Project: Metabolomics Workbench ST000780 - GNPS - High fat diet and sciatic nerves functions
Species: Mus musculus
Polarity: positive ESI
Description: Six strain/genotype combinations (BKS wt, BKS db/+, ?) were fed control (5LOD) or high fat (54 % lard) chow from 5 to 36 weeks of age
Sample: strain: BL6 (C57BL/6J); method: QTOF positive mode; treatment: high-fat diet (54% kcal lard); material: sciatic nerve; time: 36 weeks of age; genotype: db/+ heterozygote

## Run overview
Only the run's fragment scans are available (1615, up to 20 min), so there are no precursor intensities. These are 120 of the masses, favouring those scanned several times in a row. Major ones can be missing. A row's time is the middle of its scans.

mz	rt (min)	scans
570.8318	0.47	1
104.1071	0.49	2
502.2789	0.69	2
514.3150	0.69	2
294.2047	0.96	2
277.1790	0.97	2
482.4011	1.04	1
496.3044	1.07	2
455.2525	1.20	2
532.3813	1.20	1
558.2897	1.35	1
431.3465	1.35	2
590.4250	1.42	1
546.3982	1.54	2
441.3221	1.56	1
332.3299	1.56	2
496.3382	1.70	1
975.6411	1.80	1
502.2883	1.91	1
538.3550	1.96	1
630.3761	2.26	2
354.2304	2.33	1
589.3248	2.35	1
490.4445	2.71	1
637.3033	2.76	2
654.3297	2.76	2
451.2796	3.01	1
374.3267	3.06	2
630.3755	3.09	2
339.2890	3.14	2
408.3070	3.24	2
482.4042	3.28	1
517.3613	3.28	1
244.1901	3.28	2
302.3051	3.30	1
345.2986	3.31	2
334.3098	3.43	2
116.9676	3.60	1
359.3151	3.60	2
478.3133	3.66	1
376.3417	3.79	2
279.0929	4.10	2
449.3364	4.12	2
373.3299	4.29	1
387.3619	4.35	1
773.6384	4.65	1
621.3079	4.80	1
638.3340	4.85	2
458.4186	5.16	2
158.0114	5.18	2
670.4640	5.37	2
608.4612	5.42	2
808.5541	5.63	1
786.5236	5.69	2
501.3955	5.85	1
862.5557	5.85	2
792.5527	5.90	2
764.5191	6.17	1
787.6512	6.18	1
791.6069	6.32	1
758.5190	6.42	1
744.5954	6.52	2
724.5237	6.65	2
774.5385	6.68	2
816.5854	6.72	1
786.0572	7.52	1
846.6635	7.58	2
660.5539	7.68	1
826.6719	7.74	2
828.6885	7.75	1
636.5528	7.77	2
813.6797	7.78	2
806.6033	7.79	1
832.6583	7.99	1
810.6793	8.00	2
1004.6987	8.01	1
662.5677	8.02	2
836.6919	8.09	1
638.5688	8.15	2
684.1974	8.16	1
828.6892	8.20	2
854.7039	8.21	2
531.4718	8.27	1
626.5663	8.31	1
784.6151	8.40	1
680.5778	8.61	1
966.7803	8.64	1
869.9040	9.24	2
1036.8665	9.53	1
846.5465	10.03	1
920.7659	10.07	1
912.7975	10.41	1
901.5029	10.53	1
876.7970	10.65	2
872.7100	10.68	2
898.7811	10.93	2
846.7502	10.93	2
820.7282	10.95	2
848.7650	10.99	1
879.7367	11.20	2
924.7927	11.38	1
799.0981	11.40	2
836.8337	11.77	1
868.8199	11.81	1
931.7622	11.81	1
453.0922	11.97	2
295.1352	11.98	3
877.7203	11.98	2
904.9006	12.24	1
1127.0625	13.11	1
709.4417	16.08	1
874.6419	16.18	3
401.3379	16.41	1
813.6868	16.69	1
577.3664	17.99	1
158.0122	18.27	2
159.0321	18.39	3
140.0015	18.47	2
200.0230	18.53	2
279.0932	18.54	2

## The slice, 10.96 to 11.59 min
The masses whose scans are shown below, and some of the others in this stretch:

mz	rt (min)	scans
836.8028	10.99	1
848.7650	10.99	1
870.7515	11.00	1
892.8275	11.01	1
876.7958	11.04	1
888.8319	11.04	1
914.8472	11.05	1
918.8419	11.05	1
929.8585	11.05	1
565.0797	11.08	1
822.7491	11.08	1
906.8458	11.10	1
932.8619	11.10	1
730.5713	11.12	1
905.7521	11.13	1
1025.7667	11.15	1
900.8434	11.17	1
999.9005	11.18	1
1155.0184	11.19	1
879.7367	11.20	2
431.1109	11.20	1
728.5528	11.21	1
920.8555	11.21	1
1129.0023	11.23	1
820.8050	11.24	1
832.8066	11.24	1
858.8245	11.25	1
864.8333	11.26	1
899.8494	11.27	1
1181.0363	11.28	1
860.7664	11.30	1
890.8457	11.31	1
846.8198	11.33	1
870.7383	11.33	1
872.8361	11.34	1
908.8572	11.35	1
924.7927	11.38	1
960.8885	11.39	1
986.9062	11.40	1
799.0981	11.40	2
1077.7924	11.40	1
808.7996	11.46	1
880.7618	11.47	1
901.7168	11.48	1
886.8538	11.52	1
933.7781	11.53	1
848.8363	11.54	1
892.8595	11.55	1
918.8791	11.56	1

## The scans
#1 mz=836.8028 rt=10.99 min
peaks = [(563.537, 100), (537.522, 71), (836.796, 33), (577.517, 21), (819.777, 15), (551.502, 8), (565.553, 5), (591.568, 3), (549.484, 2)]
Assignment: Best ion formula, uncertain: C53H106NO5+.
Assigned peaks:
  819.777 C53H103O5+ (loss of NH3)
  565.553 C37H73O3+
  563.537 C37H71O3+
  551.502 C35H67O4+
  537.522 C35H69O3+

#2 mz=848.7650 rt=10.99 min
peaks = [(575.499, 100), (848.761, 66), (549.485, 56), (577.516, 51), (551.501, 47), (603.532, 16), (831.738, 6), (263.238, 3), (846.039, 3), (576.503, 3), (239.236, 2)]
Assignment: Level 3: TG 50:2 | C53H98O6 | [M+NH4]+.
Assigned peaks:
  848.761 precursor
  831.738 C53H99O6+ (loss of NH3)
  603.532 C39H71O4+
  577.516 C37H69O4+
  551.501 C35H67O4+
  549.485 C35H65O4+

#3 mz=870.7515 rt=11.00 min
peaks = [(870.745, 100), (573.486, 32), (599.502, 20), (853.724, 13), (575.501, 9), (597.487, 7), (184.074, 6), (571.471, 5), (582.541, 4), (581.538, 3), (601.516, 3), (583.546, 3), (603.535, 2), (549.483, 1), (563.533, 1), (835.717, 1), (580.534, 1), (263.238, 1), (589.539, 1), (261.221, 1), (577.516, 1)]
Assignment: Lipid: TG 52:5 (C55H96O6, [M+NH4]+).
Assigned peaks:
  870.745 precursor
  853.724 C55H97O6+ (loss of NH3)
  603.535 C39H71O4+
  601.516 C39H69O4+
  599.502 C39H67O4+
  597.487 C39H65O4+
  583.546 C40H71O2+
  582.541 C40H70O2+•
  575.501 C37H67O4+
  573.486 C37H65O4+
  571.471 C37H63O4+

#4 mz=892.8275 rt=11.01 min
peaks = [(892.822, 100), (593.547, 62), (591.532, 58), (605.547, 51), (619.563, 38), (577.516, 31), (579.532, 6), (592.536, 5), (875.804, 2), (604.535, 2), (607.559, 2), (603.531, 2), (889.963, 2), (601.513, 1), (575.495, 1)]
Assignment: triacylglycerol; TG 53:1; C56H106O6; [M+NH4]+.
Assigned peaks:
  619.563 C40H75O4+
  605.547 C39H73O4+
  593.547 C38H73O4+
  591.532 C38H71O4+
  579.532 C37H71O4+
  577.516 C37H69O4+

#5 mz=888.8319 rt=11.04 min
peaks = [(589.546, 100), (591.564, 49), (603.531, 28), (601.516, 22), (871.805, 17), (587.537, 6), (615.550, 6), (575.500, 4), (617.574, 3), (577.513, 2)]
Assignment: Ion formula C57H110NO5+; adduct and structure open. (p = 0.99).
Assigned peaks:
  603.531 C39H71O4+
  589.546 C38H71NO3+•
  587.537 C39H71O3+

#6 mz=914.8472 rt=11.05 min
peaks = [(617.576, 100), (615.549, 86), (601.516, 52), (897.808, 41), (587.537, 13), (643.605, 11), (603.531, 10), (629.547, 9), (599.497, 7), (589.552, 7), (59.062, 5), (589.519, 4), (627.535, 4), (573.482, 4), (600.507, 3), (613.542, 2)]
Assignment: Ion formula C59H112NO5+; adduct and structure open. A better scan would help confirm this. (p = 0.91).
Assigned peaks:
  643.605 C43H79O3+
  629.547 C41H73O4+
  617.576 C40H75NO3+•
  603.531 C39H71O4+
  601.516 C39H69O4+
  589.552 C39H73O3+
  589.519 C38H69O4+
  587.537 C39H71O3+

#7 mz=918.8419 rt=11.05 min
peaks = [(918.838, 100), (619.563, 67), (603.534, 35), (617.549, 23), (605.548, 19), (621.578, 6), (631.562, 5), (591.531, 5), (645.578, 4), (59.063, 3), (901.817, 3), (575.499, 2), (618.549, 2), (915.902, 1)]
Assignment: Level 3: TG 55:2 | C58H108O6 | [M+NH4]+.
Assigned peaks:
  901.817 C58H109O6+ (loss of NH3)
  645.578 C42H77O4+
  631.562 C41H75O4+
  621.578 C40H77O4+
  619.563 C40H75O4+
  617.549 C40H73O4+
  605.548 C39H73O4+
  603.534 C39H71O4+
  591.531 C38H71O4+

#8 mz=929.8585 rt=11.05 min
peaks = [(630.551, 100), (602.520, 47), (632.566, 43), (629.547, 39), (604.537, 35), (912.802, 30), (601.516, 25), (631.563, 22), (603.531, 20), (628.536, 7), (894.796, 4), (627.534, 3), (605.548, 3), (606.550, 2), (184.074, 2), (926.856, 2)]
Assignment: Ion formula C59H113N2O5+; adduct and structure open. This ion alone may not settle the call. (p = 0.96).
Assigned peaks:
  632.566 C40H74NO4+
  631.563 C41H75O4+
  630.551 C40H72NO4+
  629.547 C41H73O4+
  603.531 C39H71O4+
  601.516 C39H69O4+

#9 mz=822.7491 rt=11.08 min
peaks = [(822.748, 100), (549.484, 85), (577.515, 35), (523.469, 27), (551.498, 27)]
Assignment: triacylglycerol; TG 48:1; C51H96O6; [M+NH4]+.
Assigned peaks:
  822.748 precursor
  549.484 C35H65O4+

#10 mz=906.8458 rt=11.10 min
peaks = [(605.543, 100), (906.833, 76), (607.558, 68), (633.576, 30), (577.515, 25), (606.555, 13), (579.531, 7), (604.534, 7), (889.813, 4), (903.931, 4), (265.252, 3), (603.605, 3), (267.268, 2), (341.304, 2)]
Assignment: Precursor ion composition C57H112NO6+; no structure assigned.

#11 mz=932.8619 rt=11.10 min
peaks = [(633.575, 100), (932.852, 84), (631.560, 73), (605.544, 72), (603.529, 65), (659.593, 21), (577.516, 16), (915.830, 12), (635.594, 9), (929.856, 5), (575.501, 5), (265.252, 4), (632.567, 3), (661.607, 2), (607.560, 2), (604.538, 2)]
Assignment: Ion formula C59H114NO6+; adduct and structure open.

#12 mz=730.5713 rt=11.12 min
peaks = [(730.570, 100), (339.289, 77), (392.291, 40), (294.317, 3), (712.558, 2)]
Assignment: Ion formula C41H81NO7P+; adduct and structure open. (p = 1.00).
Assigned peaks:
  730.570 precursor
  392.291 C20H43NO4P+
  339.289 C21H39O3+

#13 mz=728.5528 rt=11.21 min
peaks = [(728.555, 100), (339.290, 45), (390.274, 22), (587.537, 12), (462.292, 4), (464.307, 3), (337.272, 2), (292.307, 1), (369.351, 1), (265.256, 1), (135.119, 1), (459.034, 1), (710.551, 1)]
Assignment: Ion formula C41H79NO7P+; adduct and structure open. (p = 1.00).
Assigned peaks:
  728.555 precursor
  587.537 C39H71O3+
  390.274 C24H38O4+•
  339.290 C21H39O3+

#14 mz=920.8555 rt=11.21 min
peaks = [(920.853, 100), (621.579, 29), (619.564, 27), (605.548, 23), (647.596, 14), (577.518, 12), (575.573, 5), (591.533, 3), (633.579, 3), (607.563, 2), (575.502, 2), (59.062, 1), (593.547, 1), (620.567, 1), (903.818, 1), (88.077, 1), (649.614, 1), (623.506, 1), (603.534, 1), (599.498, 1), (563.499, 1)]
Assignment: [M+NH4]+ of TG 55:1, C58H110O6 (rule-based lipid annotation). Sum composition; the individual chains are not resolved.
Assigned peaks:
  647.596 C42H79O4+
  633.579 C41H77O4+
  621.579 C40H77O4+
  619.564 C40H75O4+
  607.563 C39H75O4+
  605.548 C39H73O4+
  593.547 C38H73O4+
  591.533 C38H71O4+
  577.518 C37H69O4+
  575.573 C39H75O2+

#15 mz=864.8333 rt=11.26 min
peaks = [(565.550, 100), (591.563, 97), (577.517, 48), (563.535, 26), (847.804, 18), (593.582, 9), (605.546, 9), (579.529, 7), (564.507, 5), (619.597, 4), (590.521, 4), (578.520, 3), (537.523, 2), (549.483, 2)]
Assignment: Best ion formula, uncertain: C55H110NO5+. A better scan would help confirm this.

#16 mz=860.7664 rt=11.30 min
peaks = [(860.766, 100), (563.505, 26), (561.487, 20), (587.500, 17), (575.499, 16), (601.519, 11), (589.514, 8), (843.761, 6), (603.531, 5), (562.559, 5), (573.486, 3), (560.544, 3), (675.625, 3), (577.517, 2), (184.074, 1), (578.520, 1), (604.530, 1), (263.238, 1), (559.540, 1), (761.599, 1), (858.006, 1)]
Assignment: [M+NH4]+ of TG 51:3, C54H98O6 (rule-based lipid annotation).
Assigned peaks:
  860.766 precursor
  675.625 C44H83O4+
  604.530 C38H70NO4+
  601.519 C39H69O4+
  587.500 C38H67O4+
  577.517 C37H69O4+
  573.486 C37H65O4+
  563.505 C36H67O4+
  562.559 C37H72NO2+
  561.487 C36H65O4+
  560.544 C37H70NO2+

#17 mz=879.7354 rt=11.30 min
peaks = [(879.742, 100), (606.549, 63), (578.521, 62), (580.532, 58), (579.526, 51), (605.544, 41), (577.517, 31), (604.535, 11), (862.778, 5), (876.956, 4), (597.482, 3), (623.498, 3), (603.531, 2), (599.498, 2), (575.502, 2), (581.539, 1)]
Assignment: Ion formula C55H100NaO6+; adduct and structure open. This ion alone may not settle the call.

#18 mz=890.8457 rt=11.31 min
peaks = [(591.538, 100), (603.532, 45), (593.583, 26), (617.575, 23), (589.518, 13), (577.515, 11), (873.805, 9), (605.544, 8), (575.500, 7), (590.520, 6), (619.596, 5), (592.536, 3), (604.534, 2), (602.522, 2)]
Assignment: Ion formula C57H112NO5+; adduct and structure open. (p = 0.97). Class: Glycerolipids. A better scan would help confirm this.
Assigned peaks:
  617.575 C40H75NO3+•
  593.583 C39H77O3+
  591.538 C38H71O4+
  577.515 C37H69O4+

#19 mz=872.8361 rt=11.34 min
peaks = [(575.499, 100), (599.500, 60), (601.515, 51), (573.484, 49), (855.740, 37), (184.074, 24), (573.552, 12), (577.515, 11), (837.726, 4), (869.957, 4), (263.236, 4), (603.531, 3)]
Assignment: Best ion formula, uncertain: C57H110NO4+. This ion alone may not settle the call.

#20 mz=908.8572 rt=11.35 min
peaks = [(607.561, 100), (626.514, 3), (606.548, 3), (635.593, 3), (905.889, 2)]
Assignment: triacylglycerol; TG 54:0; C57H110O6; [M+NH4]+.

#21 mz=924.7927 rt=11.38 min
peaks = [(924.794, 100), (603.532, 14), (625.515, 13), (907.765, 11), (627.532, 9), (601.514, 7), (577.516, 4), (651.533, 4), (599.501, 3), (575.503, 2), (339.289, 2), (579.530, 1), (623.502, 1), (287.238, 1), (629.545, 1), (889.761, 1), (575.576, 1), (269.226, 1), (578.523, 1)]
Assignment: Level 4: C59H106NO6+.
Assigned peaks:
  924.794 precursor
  889.761 C59H101O5+ (loss of H2O + NH3)
  651.533 C43H71O4+
  627.532 C41H71O4+
  623.502 C41H67O4+
  603.532 C39H71O4+
  599.501 C39H67O4+
  577.516 C37H69O4+
  575.576 C39H75O2+
  575.503 C37H67O4+
  339.289 C21H39O3+
  287.238 C20H31O+
  269.226 C20H29+

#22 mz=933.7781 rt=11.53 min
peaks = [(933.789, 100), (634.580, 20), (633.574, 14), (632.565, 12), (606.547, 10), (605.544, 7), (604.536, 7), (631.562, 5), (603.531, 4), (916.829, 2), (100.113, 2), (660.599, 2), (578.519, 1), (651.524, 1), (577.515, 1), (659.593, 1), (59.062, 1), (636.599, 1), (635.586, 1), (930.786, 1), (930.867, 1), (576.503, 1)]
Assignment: Best ion formula, uncertain: C61H105O6+.

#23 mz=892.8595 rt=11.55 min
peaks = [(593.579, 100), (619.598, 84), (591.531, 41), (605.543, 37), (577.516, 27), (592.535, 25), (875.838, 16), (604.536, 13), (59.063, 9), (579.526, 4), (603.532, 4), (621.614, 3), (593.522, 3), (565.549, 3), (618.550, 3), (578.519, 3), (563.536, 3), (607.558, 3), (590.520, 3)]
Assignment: Ion formula C57H114NO5+; adduct and structure open. A better scan would help confirm this.

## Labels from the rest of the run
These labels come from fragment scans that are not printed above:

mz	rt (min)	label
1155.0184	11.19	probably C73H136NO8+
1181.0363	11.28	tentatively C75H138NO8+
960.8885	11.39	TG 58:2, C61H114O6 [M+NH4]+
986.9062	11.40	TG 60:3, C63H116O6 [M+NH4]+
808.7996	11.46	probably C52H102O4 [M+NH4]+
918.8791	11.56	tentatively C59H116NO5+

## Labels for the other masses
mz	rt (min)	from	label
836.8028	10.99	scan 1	tentatively C53H106NO5+
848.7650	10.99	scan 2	TG 50:2, C53H98O6 [M+NH4]+
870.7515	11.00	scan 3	TG 52:5, C55H96O6 [M+NH4]+
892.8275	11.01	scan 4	TG 53:1, C56H106O6 [M+NH4]+
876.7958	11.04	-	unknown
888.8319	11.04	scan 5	C57H110NO5+
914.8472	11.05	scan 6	probably C59H112NO5+
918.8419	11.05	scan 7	TG 55:2, C58H108O6 [M+NH4]+
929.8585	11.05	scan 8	probably C59H113N2O5+
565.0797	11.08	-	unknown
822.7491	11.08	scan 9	TG 48:1, C51H96O6 [M+NH4]+
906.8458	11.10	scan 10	C57H112NO6+
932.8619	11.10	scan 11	probably C59H114NO6+
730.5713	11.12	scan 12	C41H81NO7P+
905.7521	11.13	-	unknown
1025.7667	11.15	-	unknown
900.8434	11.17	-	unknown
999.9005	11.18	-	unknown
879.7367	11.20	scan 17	probably C55H100NaO6+
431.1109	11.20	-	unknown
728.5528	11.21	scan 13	C41H79NO7P+
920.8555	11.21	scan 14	TG 55:1, C58H110O6 [M+NH4]+
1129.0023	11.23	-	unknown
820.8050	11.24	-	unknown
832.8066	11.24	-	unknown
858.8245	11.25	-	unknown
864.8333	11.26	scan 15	tentatively C55H110NO5+
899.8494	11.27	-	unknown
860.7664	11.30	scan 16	TG 51:3, C54H98O6 [M+NH4]+
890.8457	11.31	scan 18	probably C57H112NO5+
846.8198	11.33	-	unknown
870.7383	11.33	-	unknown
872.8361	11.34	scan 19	tentatively C57H110NO4+
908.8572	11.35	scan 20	TG 54:0, C57H110O6 [M+NH4]+
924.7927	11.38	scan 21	C59H106NO6+
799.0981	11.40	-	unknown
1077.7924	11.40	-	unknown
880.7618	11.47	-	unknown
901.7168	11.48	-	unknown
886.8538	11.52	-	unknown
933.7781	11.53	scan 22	tentatively C61H105O6+
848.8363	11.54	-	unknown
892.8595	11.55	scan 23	probably C57H114NO5+